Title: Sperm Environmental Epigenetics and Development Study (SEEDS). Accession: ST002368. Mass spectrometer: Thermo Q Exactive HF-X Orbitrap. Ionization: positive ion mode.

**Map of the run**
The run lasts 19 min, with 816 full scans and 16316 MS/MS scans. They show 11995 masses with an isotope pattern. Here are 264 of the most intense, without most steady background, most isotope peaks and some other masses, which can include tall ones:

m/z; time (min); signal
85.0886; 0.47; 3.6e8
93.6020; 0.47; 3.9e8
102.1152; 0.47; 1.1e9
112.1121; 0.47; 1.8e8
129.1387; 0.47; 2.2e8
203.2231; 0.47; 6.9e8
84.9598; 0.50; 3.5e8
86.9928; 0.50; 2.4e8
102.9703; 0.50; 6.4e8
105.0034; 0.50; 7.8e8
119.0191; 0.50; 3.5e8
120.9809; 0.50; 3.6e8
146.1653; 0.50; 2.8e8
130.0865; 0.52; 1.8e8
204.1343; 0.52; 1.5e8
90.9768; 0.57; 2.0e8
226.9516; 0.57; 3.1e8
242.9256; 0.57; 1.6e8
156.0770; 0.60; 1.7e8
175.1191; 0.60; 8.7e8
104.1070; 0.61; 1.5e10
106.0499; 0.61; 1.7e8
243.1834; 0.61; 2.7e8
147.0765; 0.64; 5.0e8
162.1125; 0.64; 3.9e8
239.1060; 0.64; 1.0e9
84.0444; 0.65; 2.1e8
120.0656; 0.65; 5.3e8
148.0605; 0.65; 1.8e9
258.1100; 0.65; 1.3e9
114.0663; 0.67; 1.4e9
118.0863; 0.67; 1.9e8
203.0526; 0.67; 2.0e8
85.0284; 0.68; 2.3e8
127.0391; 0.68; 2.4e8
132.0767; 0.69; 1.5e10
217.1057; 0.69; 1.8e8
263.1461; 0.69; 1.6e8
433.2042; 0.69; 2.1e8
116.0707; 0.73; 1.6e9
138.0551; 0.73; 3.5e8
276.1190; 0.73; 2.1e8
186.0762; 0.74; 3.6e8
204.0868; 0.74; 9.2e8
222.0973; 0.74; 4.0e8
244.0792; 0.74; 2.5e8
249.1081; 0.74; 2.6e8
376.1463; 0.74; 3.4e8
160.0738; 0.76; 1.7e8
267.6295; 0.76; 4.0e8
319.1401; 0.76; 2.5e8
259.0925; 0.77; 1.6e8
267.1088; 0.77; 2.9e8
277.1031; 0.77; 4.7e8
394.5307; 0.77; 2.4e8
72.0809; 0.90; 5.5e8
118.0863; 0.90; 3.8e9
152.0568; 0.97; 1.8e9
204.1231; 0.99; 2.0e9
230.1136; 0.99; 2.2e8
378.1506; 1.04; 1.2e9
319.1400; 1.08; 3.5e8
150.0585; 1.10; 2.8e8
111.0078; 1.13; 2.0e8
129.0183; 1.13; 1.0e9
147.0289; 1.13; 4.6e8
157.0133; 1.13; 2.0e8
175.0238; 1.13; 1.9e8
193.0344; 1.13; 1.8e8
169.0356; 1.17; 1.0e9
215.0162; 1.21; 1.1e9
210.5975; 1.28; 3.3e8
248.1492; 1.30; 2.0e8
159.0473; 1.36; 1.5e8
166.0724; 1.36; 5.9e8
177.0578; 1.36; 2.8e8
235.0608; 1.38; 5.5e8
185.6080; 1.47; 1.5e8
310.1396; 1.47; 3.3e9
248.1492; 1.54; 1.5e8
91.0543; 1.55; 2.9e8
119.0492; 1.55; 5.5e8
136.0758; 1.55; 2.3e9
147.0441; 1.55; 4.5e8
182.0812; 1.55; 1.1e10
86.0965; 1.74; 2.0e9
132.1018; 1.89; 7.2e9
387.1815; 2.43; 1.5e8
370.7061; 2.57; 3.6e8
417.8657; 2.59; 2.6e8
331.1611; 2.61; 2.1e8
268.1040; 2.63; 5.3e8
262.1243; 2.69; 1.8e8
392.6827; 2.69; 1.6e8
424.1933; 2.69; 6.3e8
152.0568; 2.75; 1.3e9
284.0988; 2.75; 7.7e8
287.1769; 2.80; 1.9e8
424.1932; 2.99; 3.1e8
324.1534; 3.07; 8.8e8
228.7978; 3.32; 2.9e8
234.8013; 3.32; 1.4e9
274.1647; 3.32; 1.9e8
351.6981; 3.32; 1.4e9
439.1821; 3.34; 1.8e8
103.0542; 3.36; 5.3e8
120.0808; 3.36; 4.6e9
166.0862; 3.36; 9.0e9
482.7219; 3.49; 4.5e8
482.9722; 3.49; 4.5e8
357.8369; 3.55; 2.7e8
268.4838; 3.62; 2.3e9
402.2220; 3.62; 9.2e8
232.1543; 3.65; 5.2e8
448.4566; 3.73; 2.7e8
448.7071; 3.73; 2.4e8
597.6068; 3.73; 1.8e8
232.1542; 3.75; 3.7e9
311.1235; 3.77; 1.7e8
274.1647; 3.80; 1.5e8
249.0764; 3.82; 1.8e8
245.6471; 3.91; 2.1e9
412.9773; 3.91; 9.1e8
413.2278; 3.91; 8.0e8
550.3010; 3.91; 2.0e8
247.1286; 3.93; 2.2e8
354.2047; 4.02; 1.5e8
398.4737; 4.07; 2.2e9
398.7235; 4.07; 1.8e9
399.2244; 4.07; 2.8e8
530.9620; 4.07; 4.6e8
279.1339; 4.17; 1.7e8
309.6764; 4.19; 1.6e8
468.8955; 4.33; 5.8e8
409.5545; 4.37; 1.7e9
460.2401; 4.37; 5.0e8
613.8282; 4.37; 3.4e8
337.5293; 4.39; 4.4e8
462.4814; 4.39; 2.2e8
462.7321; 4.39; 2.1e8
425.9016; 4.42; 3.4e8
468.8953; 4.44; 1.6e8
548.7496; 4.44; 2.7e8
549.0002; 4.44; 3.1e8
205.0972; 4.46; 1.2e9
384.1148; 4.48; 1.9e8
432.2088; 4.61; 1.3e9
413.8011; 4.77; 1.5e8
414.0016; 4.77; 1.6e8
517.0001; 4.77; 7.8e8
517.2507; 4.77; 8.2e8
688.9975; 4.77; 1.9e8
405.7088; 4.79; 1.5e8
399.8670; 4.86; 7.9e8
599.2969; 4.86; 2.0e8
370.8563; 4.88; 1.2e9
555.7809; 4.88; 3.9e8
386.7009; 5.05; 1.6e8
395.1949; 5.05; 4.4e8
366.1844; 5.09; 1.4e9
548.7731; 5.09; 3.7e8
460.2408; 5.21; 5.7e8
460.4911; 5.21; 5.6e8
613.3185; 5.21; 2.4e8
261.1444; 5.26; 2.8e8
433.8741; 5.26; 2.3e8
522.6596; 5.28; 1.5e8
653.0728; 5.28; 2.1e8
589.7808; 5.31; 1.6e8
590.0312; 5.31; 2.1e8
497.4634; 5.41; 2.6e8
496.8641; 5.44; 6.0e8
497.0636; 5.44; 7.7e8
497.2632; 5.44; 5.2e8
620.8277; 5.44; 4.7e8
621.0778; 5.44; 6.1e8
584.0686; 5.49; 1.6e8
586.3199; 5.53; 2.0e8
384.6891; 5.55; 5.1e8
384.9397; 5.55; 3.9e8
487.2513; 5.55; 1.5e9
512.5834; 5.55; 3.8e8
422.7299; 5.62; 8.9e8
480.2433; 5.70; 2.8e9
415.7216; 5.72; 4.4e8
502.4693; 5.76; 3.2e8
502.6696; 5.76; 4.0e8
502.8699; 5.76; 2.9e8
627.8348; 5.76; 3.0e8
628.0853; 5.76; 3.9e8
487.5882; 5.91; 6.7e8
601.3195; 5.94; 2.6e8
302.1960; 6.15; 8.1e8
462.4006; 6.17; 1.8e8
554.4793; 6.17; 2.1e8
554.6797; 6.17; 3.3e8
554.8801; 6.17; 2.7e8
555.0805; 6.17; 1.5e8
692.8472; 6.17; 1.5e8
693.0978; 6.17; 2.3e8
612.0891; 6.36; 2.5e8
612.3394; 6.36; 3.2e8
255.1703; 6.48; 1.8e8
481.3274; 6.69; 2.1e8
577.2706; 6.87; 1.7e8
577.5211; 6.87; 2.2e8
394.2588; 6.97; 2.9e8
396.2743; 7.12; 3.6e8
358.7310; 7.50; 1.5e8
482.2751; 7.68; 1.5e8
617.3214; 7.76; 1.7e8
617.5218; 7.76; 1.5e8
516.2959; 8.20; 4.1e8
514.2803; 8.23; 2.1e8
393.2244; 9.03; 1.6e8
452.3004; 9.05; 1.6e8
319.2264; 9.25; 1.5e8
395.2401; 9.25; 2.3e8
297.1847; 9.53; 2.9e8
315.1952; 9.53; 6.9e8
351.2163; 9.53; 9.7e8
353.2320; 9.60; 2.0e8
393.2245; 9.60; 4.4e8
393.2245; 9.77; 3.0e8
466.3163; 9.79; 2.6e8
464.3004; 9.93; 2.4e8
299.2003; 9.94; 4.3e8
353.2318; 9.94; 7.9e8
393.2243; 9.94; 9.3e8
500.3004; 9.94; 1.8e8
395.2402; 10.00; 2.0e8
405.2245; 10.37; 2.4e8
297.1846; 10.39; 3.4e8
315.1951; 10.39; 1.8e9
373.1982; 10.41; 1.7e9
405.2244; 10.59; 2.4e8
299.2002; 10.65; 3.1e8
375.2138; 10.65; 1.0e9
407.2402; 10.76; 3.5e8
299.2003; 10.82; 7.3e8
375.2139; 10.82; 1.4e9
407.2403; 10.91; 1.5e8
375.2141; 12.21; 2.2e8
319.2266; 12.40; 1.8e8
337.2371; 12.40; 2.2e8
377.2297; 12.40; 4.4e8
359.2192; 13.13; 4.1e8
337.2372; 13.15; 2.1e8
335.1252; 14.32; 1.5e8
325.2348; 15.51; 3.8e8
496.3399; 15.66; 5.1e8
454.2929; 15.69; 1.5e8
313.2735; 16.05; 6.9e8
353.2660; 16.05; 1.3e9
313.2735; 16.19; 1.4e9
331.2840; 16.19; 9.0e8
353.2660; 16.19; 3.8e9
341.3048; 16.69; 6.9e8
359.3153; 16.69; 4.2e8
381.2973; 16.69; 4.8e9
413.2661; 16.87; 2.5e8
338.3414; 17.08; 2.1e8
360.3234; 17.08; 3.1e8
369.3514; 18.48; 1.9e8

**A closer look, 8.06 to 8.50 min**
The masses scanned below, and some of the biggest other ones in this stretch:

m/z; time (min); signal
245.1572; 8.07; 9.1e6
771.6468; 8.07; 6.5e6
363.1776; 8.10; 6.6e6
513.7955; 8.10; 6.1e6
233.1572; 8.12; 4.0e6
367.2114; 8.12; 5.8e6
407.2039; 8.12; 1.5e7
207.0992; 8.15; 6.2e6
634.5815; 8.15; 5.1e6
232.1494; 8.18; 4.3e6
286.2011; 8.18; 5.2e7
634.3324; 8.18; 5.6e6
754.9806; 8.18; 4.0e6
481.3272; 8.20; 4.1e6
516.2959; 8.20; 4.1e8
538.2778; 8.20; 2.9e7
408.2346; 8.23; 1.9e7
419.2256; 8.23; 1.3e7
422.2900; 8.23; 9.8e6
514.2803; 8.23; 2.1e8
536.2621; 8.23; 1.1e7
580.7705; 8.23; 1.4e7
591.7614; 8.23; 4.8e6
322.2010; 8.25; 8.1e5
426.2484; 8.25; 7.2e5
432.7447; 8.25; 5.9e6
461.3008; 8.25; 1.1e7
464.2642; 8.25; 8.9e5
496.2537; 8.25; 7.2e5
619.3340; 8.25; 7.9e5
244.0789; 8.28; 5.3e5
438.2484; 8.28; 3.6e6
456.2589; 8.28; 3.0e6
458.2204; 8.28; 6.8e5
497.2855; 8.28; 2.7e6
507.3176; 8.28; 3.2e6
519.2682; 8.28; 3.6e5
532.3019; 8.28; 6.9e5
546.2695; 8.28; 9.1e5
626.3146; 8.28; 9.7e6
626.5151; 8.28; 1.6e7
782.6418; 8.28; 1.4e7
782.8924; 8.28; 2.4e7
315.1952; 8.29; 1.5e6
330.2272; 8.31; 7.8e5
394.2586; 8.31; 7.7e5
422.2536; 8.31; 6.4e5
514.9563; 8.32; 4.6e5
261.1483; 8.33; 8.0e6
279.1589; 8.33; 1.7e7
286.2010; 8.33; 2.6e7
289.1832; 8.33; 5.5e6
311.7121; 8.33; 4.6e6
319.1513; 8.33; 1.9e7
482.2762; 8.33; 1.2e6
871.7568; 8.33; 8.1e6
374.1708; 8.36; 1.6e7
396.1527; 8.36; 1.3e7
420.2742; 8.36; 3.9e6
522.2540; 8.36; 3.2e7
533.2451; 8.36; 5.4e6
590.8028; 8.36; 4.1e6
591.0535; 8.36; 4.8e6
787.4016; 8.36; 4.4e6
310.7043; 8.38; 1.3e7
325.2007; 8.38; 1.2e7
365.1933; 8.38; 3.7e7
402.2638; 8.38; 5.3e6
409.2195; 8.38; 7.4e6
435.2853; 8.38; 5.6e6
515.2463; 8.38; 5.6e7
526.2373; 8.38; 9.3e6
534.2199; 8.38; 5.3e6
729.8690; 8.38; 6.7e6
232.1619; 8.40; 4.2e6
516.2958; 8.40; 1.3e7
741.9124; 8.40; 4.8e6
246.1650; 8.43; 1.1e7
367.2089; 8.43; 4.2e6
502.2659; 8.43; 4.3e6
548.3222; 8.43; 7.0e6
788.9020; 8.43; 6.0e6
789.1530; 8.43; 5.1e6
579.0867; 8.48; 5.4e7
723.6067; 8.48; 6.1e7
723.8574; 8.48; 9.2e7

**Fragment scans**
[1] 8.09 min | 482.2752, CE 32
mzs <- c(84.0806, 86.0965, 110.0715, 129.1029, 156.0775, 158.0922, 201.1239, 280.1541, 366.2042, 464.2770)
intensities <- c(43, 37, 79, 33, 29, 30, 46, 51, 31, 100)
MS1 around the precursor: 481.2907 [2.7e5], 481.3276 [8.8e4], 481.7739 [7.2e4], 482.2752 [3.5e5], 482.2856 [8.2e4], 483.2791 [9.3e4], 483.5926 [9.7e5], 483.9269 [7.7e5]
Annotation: Low-mass fragments fit 158.0922 C6H12N3O2+, 129.1029 C6H13N2O+, 110.0715 C5H8N3+, 86.0965 C5H12N+, 84.0806 C5H10N+. Commonly read as 110.0715 (histidine immonium), 86.0965 (leucine or isoleucine immonium), 84.0806 (lysine or pipecolate immonium), though other structures fit. No formula scored well. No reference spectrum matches.

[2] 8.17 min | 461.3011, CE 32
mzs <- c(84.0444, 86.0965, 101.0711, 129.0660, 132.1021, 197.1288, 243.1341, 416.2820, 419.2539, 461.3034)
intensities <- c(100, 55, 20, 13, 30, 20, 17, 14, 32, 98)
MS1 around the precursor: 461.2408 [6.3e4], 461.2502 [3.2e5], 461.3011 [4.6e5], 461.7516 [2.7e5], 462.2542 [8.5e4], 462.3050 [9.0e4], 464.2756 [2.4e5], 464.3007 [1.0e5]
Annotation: Best ion formula, uncertain: C26H41N2O5+. A better scan would help confirm this. The spectrum may be mixed.
Annotated peaks:
- 84.0444 = C4H6NO+
- 86.0965 = C5H12N+
- 101.0711 = C4H9N2O+
- 129.0660 = C5H9N2O2+
- 132.1021 = C6H14NO2+
- 197.1288 = C10H17N2O2+
- 243.1341 = C11H19N2O4+
- 419.2539 = C23H35N2O5+ (loss of C3H6)
- 461.3034 = C26H41N2O5+ (precursor)

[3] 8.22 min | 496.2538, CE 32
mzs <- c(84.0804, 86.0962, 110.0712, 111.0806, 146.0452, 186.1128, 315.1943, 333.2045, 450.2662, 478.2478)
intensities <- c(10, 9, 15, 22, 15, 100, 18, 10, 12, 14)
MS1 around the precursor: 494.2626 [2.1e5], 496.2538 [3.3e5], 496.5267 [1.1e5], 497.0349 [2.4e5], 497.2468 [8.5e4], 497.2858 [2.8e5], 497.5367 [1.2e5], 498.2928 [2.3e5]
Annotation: Low-mass fragments fit 146.0452 C5H8NO4+, 111.0806 C7H11O+, 110.0712 C5H8N3+, 86.0962 C5H12N+, 84.0804 C5H10N+. Commonly read as 110.0712 (histidine immonium), though other structures fit. No formula scored well. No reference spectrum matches.

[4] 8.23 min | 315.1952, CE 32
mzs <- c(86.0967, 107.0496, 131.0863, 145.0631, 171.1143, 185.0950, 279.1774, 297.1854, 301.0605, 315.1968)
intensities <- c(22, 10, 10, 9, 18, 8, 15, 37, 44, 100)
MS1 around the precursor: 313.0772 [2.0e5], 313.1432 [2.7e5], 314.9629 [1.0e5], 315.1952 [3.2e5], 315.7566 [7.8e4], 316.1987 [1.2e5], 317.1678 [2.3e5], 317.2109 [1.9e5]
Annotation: Mass differences fit H2O to 297.1854. Low-mass fragments fit 107.0496 C7H7O+, 86.0967 C5H12N+. Commonly read as 86.0967 (leucine or isoleucine immonium), though other structures fit. No formula scored well. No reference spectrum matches.

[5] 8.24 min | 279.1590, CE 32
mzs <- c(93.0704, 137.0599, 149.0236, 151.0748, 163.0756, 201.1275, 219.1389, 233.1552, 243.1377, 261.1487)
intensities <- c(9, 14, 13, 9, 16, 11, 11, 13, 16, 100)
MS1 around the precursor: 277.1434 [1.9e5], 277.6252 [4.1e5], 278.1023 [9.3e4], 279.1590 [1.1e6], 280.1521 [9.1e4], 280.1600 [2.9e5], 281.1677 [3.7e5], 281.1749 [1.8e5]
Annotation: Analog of 9a-hydroxy-3,4a,5-trimethyl-5,6,7,8,8a,9-hexahydro-4H-benzo[f][1]benzofuran-2-one (CC1=C2CC3(C)C(C)CCCC3CC2(O)OC1=O); mass difference +27.9949, +CO. That gives C16H22O4 ([M+H]+). Treat the relationship as a lead only.
Annotated peaks:
- 93.0704 = C7H9+ (loss of C9H14O4)
- 137.0599 = C8H9O2+ (loss of C8H14O2)
- 151.0748 = C9H11O2+ (loss of C7H12O2)
- 163.0756 = C10H11O2+ (loss of C6H12O2)
- 243.1377 = C16H19O2+ (loss of 2 H2O)
- 261.1487 = C16H21O3+ (loss of H2O)

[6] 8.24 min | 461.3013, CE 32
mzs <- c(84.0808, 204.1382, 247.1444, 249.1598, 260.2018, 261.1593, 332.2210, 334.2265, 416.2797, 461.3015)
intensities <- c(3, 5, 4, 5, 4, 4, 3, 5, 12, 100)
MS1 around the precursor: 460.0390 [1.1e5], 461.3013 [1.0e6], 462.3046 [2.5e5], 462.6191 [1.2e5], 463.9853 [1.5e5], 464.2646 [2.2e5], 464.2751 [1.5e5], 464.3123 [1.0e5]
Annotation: Best ion formula, uncertain: C26H41N2O5+.
Annotated peaks:
- 84.0808 = C5H10N+
- 204.1382 = C13H18NO+
- 247.1444 = C14H19N2O2+
- 249.1598 = C14H21N2O2+
- 260.2018 = C17H26NO+
- 261.1593 = C15H21N2O2+
- 332.2210 = C20H30NO3+ (loss of C6H11NO2)
- 334.2265 = C19H30N2O3+•
- 416.2797 = C25H38NO4+ (loss of CH3NO)
- 461.3015 = C26H41N2O5+ (precursor)

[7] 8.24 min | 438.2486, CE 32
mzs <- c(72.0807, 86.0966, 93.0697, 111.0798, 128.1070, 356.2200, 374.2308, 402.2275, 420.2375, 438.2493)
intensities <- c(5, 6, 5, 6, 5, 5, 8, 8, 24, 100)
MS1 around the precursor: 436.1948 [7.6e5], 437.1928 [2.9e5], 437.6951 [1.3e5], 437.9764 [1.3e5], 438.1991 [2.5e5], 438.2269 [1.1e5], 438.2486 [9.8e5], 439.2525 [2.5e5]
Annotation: Best ion formula, uncertain: C23H36NO7+.
Annotated peaks:
- 72.0807 = C4H10N+
- 86.0966 = C5H12N+
- 93.0697 = C7H9+
- 111.0798 = C7H11O+
- 128.1070 = C7H14NO+
- 356.2200 = C19H32O6+•
- 402.2275 = C23H32NO5+ (loss of 2 H2O)
- 420.2375 = C23H34NO6+ (loss of H2O)
- 438.2493 = C23H36NO7+ (precursor)

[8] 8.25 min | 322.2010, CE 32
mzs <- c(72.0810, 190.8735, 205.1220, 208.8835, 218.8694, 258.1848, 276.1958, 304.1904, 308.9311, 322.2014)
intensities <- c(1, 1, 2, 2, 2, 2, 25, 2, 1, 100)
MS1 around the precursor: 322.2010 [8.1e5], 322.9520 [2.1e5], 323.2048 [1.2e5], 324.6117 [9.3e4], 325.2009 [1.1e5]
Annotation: Likely formula C18H27NO4 ([M+H]+, ion C18H28NO4+).
Annotated peaks:
- 72.0810 = C4H10N+
- 205.1220 = C13H17O2+ (loss of C5H11NO2)
- 258.1848 = C17H24NO+ (loss of CH2O2 + H2O)
- 276.1958 = C17H26NO2+ (loss of CH2O2)
- 304.1904 = C18H26NO3+ (loss of H2O)
- 322.2014 = C18H28NO4+ (precursor)

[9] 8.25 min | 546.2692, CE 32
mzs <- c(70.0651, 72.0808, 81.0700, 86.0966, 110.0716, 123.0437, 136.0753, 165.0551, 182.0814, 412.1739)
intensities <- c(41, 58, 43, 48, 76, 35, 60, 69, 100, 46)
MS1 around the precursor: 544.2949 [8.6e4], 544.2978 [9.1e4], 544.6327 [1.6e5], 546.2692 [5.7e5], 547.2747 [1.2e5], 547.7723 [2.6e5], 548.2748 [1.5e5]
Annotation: Low-mass fragments fit 110.0716 C5H8N3+, 86.0966 C5H12N+, 81.0700 C6H9+, 72.0808 C4H10N+, 70.0651 C4H8N+. Commonly read as 110.0716 (histidine immonium), 86.0966 (leucine or isoleucine immonium), 70.0651 (proline immonium), though other structures fit. Formula candidates: C23H41N5O8P+ 0.18. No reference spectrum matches.

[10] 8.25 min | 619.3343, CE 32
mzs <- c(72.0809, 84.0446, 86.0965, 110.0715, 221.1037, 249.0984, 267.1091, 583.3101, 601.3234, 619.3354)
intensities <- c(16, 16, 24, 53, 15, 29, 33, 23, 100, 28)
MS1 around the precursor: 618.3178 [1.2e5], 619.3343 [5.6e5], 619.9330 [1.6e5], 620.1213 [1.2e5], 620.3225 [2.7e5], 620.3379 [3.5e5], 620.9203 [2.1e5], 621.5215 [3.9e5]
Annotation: Mass differences fit H2O to 601.3234. Formula candidates: C31H47N4O9+ 0.53. If right, neutral C31H46N4O9, [M+H]+. If C31H47N4O9+: assigned product ions: 601.3234 C31H45N4O8+, 267.1091 C11H15N4O4+, 249.0984 C11H13N4O3+, 221.1037 C10H13N4O2+, 110.0715 C5H8N3+, 86.0965 C5H12N+, 84.0446 C4H6NO+, 72.0809 C4H10N+. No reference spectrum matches.

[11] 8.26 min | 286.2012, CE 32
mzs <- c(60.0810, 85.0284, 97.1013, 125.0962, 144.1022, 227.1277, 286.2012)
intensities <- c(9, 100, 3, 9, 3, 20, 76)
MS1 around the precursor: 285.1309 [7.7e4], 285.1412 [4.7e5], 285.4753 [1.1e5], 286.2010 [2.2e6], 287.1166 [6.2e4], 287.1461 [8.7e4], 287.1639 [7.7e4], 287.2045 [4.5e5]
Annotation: The ion is C15H28NO4+.
Annotated peaks:
- 60.0810 = C3H10N+
- 85.0284 = C4H5O2+
- 125.0962 = C8H13O+ (loss of C7H15NO3)
- 227.1277 = C12H19O4+ (loss of C3H9N)
- 286.2012 = C15H28NO4+ (precursor)

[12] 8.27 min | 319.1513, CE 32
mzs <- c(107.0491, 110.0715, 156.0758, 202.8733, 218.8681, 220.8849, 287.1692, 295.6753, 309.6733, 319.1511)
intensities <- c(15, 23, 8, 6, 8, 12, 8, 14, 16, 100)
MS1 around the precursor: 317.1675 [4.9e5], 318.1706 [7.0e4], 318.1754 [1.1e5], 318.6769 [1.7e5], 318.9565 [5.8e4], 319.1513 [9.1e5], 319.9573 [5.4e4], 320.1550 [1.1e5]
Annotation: Low-mass fragments fit 110.0715 C5H8N3+, 107.0491 C7H7O+. Commonly read as 110.0715 (histidine immonium), though other structures fit. No formula scored well. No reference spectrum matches.

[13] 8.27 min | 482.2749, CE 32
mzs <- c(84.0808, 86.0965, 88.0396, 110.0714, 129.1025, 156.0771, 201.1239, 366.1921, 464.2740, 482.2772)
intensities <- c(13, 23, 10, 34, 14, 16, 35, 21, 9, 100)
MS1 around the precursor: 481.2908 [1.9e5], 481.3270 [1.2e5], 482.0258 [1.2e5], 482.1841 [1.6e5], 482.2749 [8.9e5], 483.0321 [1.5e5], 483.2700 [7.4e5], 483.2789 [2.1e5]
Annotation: Low-mass fragments fit 156.0771 C6H10N3O2+, 129.1025 C6H13N2O+, 110.0714 C5H8N3+, 88.0396 C3H6NO2+, 86.0965 C5H12N+, 84.0808 C5H10N+. Commonly read as 110.0714 (histidine immonium), 86.0965 (leucine or isoleucine immonium), 84.0808 (lysine or pipecolate immonium), though other structures fit. No formula scored well. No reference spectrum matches.

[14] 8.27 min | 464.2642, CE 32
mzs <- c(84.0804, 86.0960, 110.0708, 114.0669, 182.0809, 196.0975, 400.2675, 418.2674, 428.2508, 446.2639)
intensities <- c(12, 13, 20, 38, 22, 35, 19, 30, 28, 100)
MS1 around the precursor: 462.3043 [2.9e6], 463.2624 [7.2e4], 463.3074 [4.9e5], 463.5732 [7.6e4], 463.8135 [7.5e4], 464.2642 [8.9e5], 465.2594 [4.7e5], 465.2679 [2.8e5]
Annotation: Low-mass fragments fit 110.0708 C5H8N3+, 86.0960 C5H12N+, 84.0804 C5H10N+. Commonly read as 110.0708 (histidine immonium), though other structures fit. No formula scored well. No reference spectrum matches.

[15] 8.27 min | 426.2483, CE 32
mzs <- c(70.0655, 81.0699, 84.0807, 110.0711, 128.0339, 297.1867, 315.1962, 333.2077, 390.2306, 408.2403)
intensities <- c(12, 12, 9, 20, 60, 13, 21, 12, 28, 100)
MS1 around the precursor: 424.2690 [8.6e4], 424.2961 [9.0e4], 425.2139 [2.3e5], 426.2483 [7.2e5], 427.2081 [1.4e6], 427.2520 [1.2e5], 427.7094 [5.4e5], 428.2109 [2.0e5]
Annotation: The ion is C22H36NO7+. A better scan would help confirm this.

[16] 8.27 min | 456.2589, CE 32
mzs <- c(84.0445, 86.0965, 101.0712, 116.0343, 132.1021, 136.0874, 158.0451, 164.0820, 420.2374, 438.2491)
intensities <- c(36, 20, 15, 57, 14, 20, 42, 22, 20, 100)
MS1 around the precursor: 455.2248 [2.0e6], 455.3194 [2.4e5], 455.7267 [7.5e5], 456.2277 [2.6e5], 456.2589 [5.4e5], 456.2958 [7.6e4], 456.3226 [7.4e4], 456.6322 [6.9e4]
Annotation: The ion is C23H38NO8+.
Annotated peaks:
- 84.0445 = C4H6NO+
- 86.0965 = C5H12N+
- 116.0343 = C4H6NO3+
- 132.1021 = C6H14NO2+
- 158.0451 = C6H8NO4+
- 420.2374 = C23H34NO6+ (loss of 2 H2O)
- 438.2491 = C23H36NO7+ (loss of H2O)

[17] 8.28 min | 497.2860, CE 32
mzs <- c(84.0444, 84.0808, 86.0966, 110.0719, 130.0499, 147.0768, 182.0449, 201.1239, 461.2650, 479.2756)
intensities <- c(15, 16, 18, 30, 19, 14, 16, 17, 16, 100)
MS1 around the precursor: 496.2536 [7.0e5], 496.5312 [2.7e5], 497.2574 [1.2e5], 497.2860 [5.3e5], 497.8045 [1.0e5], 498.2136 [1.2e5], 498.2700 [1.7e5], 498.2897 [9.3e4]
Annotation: The ion is C25H41N2O8+. Another ion of the same compound would help confirm this.
Annotated peaks:
- 84.0444 = C4H6NO+
- 84.0808 = C5H10N+
- 86.0966 = C5H12N+
- 130.0499 = C5H8NO3+
- 147.0768 = C5H11N2O3+
- 182.0449 = C8H8NO4+
- 201.1239 = C9H17N2O3+
- 461.2650 = C25H37N2O6+ (loss of 2 H2O)
- 479.2756 = C25H39N2O7+ (loss of H2O)

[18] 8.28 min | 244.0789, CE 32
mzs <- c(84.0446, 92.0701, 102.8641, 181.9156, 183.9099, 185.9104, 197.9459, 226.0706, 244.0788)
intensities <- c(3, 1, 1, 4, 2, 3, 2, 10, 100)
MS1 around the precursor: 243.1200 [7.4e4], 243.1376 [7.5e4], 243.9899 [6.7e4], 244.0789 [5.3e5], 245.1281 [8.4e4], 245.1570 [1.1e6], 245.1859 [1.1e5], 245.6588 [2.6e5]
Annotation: Best ion formula, uncertain: C8H15NNaO6+. A better scan would help confirm this.

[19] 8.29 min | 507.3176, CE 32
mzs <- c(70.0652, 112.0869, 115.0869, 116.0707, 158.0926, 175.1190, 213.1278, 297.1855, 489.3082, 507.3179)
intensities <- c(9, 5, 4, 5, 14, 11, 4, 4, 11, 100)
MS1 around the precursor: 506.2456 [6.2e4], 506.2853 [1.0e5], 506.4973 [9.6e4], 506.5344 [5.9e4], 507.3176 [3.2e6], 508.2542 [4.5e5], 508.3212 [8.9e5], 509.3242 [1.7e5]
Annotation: Likely formula C26H42N4O6 ([M+H]+, ion C26H43N4O6+).
Annotated peaks:
- 70.0652 = C4H8N+
- 112.0869 = C5H10N3+
- 115.0869 = C5H11N2O+
- 116.0707 = C5H10NO2+
- 158.0926 = C6H12N3O2+
- 175.1190 = C6H15N4O2+
- 213.1278 = C15H17O+
- 297.1855 = C20H25O2+
- 489.3082 = C26H41N4O5+ (loss of H2O)
- 507.3179 = C26H43N4O6+ (precursor)

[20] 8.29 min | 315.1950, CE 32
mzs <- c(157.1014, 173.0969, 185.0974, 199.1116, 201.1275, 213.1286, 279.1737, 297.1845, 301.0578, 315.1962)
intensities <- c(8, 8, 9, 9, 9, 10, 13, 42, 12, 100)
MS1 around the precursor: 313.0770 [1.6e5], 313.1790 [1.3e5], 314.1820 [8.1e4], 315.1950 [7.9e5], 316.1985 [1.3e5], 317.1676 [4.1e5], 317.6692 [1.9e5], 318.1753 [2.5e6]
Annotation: The ion is C20H27O3+.
Annotated peaks:
- 157.1014 = C12H13+ (loss of C8H14O3)
- 173.0969 = C12H13O+ (loss of C8H14O2)
- 199.1116 = C14H15O+ (loss of C6H12O2)
- 201.1275 = C14H17O+ (loss of C6H10O2)
- 279.1737 = C20H23O+ (loss of 2 H2O)
- 297.1845 = C20H25O2+ (loss of H2O)
- 315.1962 = C20H27O3+ (precursor)

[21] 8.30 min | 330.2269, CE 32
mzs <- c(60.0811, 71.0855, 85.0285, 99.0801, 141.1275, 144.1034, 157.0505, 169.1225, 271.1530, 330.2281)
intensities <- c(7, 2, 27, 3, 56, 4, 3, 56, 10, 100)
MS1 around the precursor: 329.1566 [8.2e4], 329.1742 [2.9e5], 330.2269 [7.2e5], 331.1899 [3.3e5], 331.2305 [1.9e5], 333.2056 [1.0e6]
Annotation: Fragments are those of a acylcarnitine. Mass fits CAR 10:1;O, C17H31NO5, as [M+H]+. The places of the oxygens and of any double bond are not determined.
Annotated peaks:
- 60.0811 = C3H10N+
- 85.0285 = C4H5O2+
- 99.0801 = C6H11O+
- 141.1275 = C9H17O+ (loss of C8H15NO4)
- 157.0505 = C7H9O4+ (loss of C10H23NO)
- 169.1225 = C10H17O2+ (loss of C7H15NO3)
- 330.2281 = C17H32NO5+ (precursor)

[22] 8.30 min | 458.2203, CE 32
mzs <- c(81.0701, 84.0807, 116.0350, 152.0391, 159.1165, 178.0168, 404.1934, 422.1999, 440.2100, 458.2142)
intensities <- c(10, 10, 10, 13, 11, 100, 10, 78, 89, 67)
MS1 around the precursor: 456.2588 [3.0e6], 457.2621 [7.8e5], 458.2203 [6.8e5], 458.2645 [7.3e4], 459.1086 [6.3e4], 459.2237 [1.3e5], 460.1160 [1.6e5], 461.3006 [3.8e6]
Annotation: Mass differences fit H2O to 440.2100, 2 H2O to 422.1999. Low-mass fragments fit 159.1165 C12H15+, 84.0807 C5H10N+, 81.0701 C6H9+. No formula scored well. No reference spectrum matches.

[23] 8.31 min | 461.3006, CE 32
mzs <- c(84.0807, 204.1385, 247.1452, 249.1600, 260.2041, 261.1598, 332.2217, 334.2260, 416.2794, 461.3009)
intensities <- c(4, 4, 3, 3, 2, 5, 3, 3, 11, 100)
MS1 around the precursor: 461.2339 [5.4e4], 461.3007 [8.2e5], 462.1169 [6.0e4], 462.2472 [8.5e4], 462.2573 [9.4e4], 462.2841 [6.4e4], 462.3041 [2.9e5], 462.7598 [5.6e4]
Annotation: Best ion formula, uncertain: C26H41N2O5+.
Annotated peaks:
- 84.0807 = C5H10N+
- 204.1385 = C13H18NO+
- 247.1452 = C14H19N2O2+
- 249.1600 = C14H21N2O2+
- 261.1598 = C15H21N2O2+
- 332.2217 = C20H30NO3+ (loss of C6H11NO2)
- 334.2260 = C19H30N2O3+•
- 416.2794 = C25H38NO4+ (loss of CH3NO)
- 461.3009 = C26H41N2O5+ (precursor)

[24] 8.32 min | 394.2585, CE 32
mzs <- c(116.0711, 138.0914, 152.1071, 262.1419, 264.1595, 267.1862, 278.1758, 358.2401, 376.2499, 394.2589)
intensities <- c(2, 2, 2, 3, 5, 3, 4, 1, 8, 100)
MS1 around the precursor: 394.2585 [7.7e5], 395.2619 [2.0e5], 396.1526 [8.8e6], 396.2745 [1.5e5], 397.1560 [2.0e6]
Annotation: The ion is C22H36NO5+.
Annotated peaks:
- 116.0711 = C5H10NO2+
- 138.0914 = C8H12NO+
- 152.1071 = C9H14NO+
- 264.1595 = C15H22NO3+ (loss of C7H14O2)
- 278.1758 = C16H24NO3+ (loss of C6H12O2)
- 376.2499 = C22H34NO4+ (loss of H2O)
- 394.2589 = C22H36NO5+ (precursor)

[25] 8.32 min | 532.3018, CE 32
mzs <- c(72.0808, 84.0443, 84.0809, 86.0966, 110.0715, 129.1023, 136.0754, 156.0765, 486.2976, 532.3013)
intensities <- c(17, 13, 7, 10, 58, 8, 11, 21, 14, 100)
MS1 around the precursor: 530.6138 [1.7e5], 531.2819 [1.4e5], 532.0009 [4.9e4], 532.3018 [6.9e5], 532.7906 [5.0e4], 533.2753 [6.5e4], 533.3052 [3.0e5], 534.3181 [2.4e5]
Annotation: Likely formula C28H41N3O7 ([M+H]+, ion C28H42N3O7+). A better scan would help confirm this.
Structure candidates for C28H41N3O7 [M+H]+, most likely first:
- 11% CCC=CCC(O)C=CC1OC(C(O)CC=CCC=CCCC(=O)NC(Cc2cnc[nH]2)C(=O)O)CC1O (in silico)
- 89% other
Annotated peaks:
- 72.0808 = C4H10N+
- 84.0443 = C4H6NO+
- 84.0809 = C5H10N+
- 86.0966 = C5H12N+
- 110.0715 = C5H8N3+
- 129.1023 = C6H13N2O+
- 136.0754 = C8H10NO+
- 156.0765 = C6H10N3O2+
- 486.2976 = C27H40N3O5+ (loss of CH2O2)
- 532.3013 = C28H42N3O7+ (precursor)

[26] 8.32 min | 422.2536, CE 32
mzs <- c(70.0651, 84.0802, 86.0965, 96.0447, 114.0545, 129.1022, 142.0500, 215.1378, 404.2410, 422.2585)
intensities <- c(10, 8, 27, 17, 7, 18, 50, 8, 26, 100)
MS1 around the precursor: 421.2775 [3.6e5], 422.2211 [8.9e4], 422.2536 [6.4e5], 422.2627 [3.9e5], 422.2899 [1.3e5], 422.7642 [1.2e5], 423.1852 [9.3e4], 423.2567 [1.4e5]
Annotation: Low-mass fragments fit 142.0500 C6H8NO3+, 129.1022 C6H13N2O+, 114.0545 C5H8NO2+, 96.0447 C5H6NO+, 86.0965 C5H12N+, 70.0651 C4H8N+. Commonly read as 86.0965 (leucine or isoleucine immonium), 70.0651 (proline immonium), though other structures fit. No formula scored well. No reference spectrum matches. The spectrum may be mixed.

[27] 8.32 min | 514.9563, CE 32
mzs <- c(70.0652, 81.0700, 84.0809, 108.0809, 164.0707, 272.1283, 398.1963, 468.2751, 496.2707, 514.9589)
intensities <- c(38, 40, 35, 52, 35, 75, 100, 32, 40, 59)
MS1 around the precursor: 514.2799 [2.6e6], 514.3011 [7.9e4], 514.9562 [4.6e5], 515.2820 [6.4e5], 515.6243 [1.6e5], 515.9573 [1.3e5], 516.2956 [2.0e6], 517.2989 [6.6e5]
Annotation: Low-mass fragments fit 108.0809 C7H10N+, 84.0809 C5H10N+, 81.0700 C6H9+, 70.0652 C4H8N+. Commonly read as 84.0809 (lysine or pipecolate immonium), 70.0652 (proline immonium), though other structures fit. No formula scored well. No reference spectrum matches. The spectrum may be mixed.

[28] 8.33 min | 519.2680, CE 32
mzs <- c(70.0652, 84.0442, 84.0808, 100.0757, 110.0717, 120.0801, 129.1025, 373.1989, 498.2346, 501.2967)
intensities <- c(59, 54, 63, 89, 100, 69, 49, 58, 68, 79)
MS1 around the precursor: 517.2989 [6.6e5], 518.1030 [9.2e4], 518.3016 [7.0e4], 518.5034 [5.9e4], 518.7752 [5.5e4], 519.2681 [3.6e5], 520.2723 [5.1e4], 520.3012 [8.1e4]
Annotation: The ion is C25H40N2NaO8+. Another ion of the same compound would help confirm this.
Annotated peaks:
- 70.0652 = C4H8N+
- 84.0442 = C4H6NO+
- 84.0808 = C5H10N+
- 100.0757 = C5H10NO+
- 120.0801 = C8H10N+
- 129.1025 = C6H13N2O+
- 373.1989 = C20H30NaO5+ (loss of C5H10N2O3)

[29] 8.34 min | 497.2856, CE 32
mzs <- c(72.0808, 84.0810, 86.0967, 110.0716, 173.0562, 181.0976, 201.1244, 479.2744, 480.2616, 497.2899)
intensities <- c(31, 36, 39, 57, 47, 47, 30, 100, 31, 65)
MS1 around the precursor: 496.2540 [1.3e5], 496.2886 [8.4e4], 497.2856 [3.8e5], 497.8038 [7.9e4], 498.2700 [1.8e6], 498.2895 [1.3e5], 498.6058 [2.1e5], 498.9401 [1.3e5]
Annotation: Mass differences fit H2O to 479.2744. Low-mass fragments fit 173.0562 C6H9N2O4+, 110.0716 C5H8N3+, 86.0967 C5H12N+, 84.0810 C5H10N+, 72.0808 C4H10N+. Commonly read as 110.0716 (histidine immonium), 86.0967 (leucine or isoleucine immonium), 84.0810 (lysine or pipecolate immonium), though other structures fit. No formula scored well. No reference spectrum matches.

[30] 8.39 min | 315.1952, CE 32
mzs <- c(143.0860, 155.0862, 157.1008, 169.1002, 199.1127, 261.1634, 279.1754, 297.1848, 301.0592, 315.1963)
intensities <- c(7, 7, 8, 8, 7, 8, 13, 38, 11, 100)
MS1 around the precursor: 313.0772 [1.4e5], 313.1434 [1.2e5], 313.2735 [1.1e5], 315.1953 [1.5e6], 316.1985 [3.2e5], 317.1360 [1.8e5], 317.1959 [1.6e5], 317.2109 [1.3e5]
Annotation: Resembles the [M+H-H2O]+ spectrum of 5,9-dimethyltetracyclo[11.2.1.0,.0,]hexadecane-5,14-dicarboxylic acid (CC1(C(=O)O)CCCC2(C)C3CCC4CC3(CCC12)CC4C(=O)O, m/z 317.2111); the precursor differs by -H2. That gives C20H27O3+. The link is tentative.
Annotated peaks:
- 143.0860 = C11H11+ (loss of C9H16O3)
- 155.0862 = C12H11+ (loss of C8H16O3)
- 157.1008 = C12H13+ (loss of C8H14O3)
- 261.1634 = C20H21+ (loss of 3 H2O)
- 279.1754 = C20H23O+ (loss of 2 H2O)
- 297.1848 = C20H25O2+ (loss of H2O)
- 315.1963 = C20H27O3+ (precursor)

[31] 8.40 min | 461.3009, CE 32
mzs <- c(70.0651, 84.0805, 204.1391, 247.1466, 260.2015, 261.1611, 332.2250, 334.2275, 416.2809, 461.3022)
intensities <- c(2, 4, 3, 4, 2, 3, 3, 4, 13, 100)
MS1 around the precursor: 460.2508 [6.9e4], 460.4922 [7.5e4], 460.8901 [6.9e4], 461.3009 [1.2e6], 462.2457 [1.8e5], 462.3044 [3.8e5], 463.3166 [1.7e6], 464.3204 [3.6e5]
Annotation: Best ion formula, uncertain: C26H41N2O5+.
Annotated peaks:
- 70.0651 = C4H8N+
- 84.0805 = C5H10N+
- 204.1391 = C13H18NO+
- 260.2015 = C17H26NO+
- 332.2250 = C23H28N2+•
- 416.2809 = C25H38NO4+ (loss of CH3NO)
- 461.3022 = C26H41N2O5+ (precursor)

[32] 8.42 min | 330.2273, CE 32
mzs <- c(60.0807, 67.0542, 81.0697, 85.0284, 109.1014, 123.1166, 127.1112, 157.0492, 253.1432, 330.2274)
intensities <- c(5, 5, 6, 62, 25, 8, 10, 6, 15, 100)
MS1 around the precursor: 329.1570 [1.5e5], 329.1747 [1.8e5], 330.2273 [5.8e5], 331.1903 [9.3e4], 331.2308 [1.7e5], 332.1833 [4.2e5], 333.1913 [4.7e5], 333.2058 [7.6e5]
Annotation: Fragments are those of a acylcarnitine. Mass fits CAR 10:1;O, C17H31NO5, as [M+H]+.
Annotated peaks:
- 60.0807 = C3H10N+
- 67.0542 = C5H7+
- 81.0697 = C6H9+
- 85.0284 = C4H5O2+
- 109.1014 = C8H13+
- 123.1166 = C9H15+
- 127.1112 = C8H15O+
- 157.0492 = C7H9O4+ (loss of C10H23NO)
- 253.1432 = C14H21O4+
- 330.2274 = C17H32NO5+ (precursor)

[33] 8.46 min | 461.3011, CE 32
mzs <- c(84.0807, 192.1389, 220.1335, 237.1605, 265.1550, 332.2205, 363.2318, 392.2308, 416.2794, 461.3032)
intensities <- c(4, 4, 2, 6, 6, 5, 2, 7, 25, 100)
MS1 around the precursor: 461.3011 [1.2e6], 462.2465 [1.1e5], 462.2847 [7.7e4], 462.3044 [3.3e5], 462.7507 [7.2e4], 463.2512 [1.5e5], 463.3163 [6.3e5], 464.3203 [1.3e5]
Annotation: Best ion formula, uncertain: C26H41N2O5+. A better scan would help confirm this.
Annotated peaks:
- 84.0807 = C5H10N+
- 192.1389 = C12H18NO+
- 220.1335 = C13H18NO2+
- 237.1605 = C13H21N2O2+
- 265.1550 = C14H21N2O3+ (loss of C12H20O2)
- 363.2318 = C25H31O2+
- 392.2308 = C21H32N2O5+•
- 416.2794 = C25H38NO4+ (loss of CH3NO)
- 461.3032 = C26H41N2O5+ (precursor)

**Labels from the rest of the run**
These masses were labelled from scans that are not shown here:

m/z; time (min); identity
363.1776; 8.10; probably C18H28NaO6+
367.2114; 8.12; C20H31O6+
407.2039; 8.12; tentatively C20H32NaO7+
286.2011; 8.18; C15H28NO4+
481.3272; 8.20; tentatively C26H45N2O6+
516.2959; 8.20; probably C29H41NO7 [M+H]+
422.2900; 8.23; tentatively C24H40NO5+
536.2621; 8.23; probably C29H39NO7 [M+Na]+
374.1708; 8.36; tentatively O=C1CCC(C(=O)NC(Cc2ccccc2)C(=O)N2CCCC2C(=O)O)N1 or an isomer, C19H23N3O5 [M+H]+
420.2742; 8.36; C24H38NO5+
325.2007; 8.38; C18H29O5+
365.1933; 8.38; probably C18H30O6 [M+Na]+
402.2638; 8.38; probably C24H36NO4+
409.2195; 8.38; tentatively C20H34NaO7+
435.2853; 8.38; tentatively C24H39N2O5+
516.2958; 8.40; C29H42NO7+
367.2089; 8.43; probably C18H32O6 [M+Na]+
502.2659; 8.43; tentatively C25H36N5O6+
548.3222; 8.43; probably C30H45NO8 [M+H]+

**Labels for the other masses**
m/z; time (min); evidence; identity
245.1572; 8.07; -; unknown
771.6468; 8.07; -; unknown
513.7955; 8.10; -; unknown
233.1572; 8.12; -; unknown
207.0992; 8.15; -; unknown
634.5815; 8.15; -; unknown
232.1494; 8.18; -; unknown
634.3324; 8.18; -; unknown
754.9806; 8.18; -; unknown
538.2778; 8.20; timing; probably [M+Na]+ of the molecule that gives 516.2959 (C29H41NO7)
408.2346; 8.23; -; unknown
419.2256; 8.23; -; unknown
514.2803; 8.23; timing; probably [M+H]+ of the molecule that gives 536.2621 (C29H39NO7)
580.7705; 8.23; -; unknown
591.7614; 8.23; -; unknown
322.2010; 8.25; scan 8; probably C18H27NO4 [M+H]+
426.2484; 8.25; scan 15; probably C22H36NO7+
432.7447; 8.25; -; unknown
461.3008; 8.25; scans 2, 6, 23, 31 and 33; tentatively C26H41N2O5+ (the spectrum may be mixed)
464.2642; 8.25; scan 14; unknown
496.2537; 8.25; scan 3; unknown
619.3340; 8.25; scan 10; unknown
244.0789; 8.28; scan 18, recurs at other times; tentatively C8H15NNaO6+ (perhaps background, or a peak's tail)
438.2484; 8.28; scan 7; tentatively C23H36NO7+
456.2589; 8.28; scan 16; C23H38NO8+
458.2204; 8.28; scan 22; unknown
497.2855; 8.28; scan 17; probably C25H41N2O8+
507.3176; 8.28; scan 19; probably C26H42N4O6 [M+H]+
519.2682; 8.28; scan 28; probably C25H40N2NaO8+
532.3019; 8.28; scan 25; probably C28H41N3O7 [M+H]+
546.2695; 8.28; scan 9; unknown
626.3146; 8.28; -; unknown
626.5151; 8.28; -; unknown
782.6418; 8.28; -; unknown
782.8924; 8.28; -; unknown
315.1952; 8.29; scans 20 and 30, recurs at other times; C20H27O3+ (perhaps background, or a peak's tail)
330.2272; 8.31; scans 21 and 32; CAR 10:1;O, C17H31NO5 [M+H]+
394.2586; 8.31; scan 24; C22H36NO5+
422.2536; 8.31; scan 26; unknown
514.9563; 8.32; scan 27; unknown
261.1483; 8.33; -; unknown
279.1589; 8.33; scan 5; probably C16H22O4 [M+H]+
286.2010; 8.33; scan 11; C15H28NO4+
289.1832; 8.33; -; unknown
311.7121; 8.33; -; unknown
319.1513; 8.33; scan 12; unknown
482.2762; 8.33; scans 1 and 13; unknown
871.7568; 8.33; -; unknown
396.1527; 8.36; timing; probably [M+Na]+ of the molecule that gives 374.1708 (C19H23N3O5)
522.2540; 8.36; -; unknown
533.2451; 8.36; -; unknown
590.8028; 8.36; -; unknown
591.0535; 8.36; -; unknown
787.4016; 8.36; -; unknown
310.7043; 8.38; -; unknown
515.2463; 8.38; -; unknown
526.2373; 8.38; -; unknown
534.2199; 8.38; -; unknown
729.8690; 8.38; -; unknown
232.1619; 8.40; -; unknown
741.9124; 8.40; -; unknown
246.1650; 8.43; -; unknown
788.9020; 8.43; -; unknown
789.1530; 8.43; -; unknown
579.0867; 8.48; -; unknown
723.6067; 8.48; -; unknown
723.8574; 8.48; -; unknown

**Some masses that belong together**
- At 8.20 min, 2 masses probably come from one molecule, C29H41NO7: 516.2959 [M+H]+ and 538.2778 [M+Na]+.
- At 8.23 min, 2 masses probably come from one molecule, C29H39NO7: 536.2621 [M+Na]+ and 514.2803 [M+H]+.
- At 8.36 min, 2 masses probably come from one molecule, tentatively O=C1CCC(C(=O)NC(Cc2ccccc2)C(=O)N2CCCC2C(=O)O)N1 or an isomer (C19H23N3O5): 374.1708 [M+H]+ and 396.1527 [M+Na]+.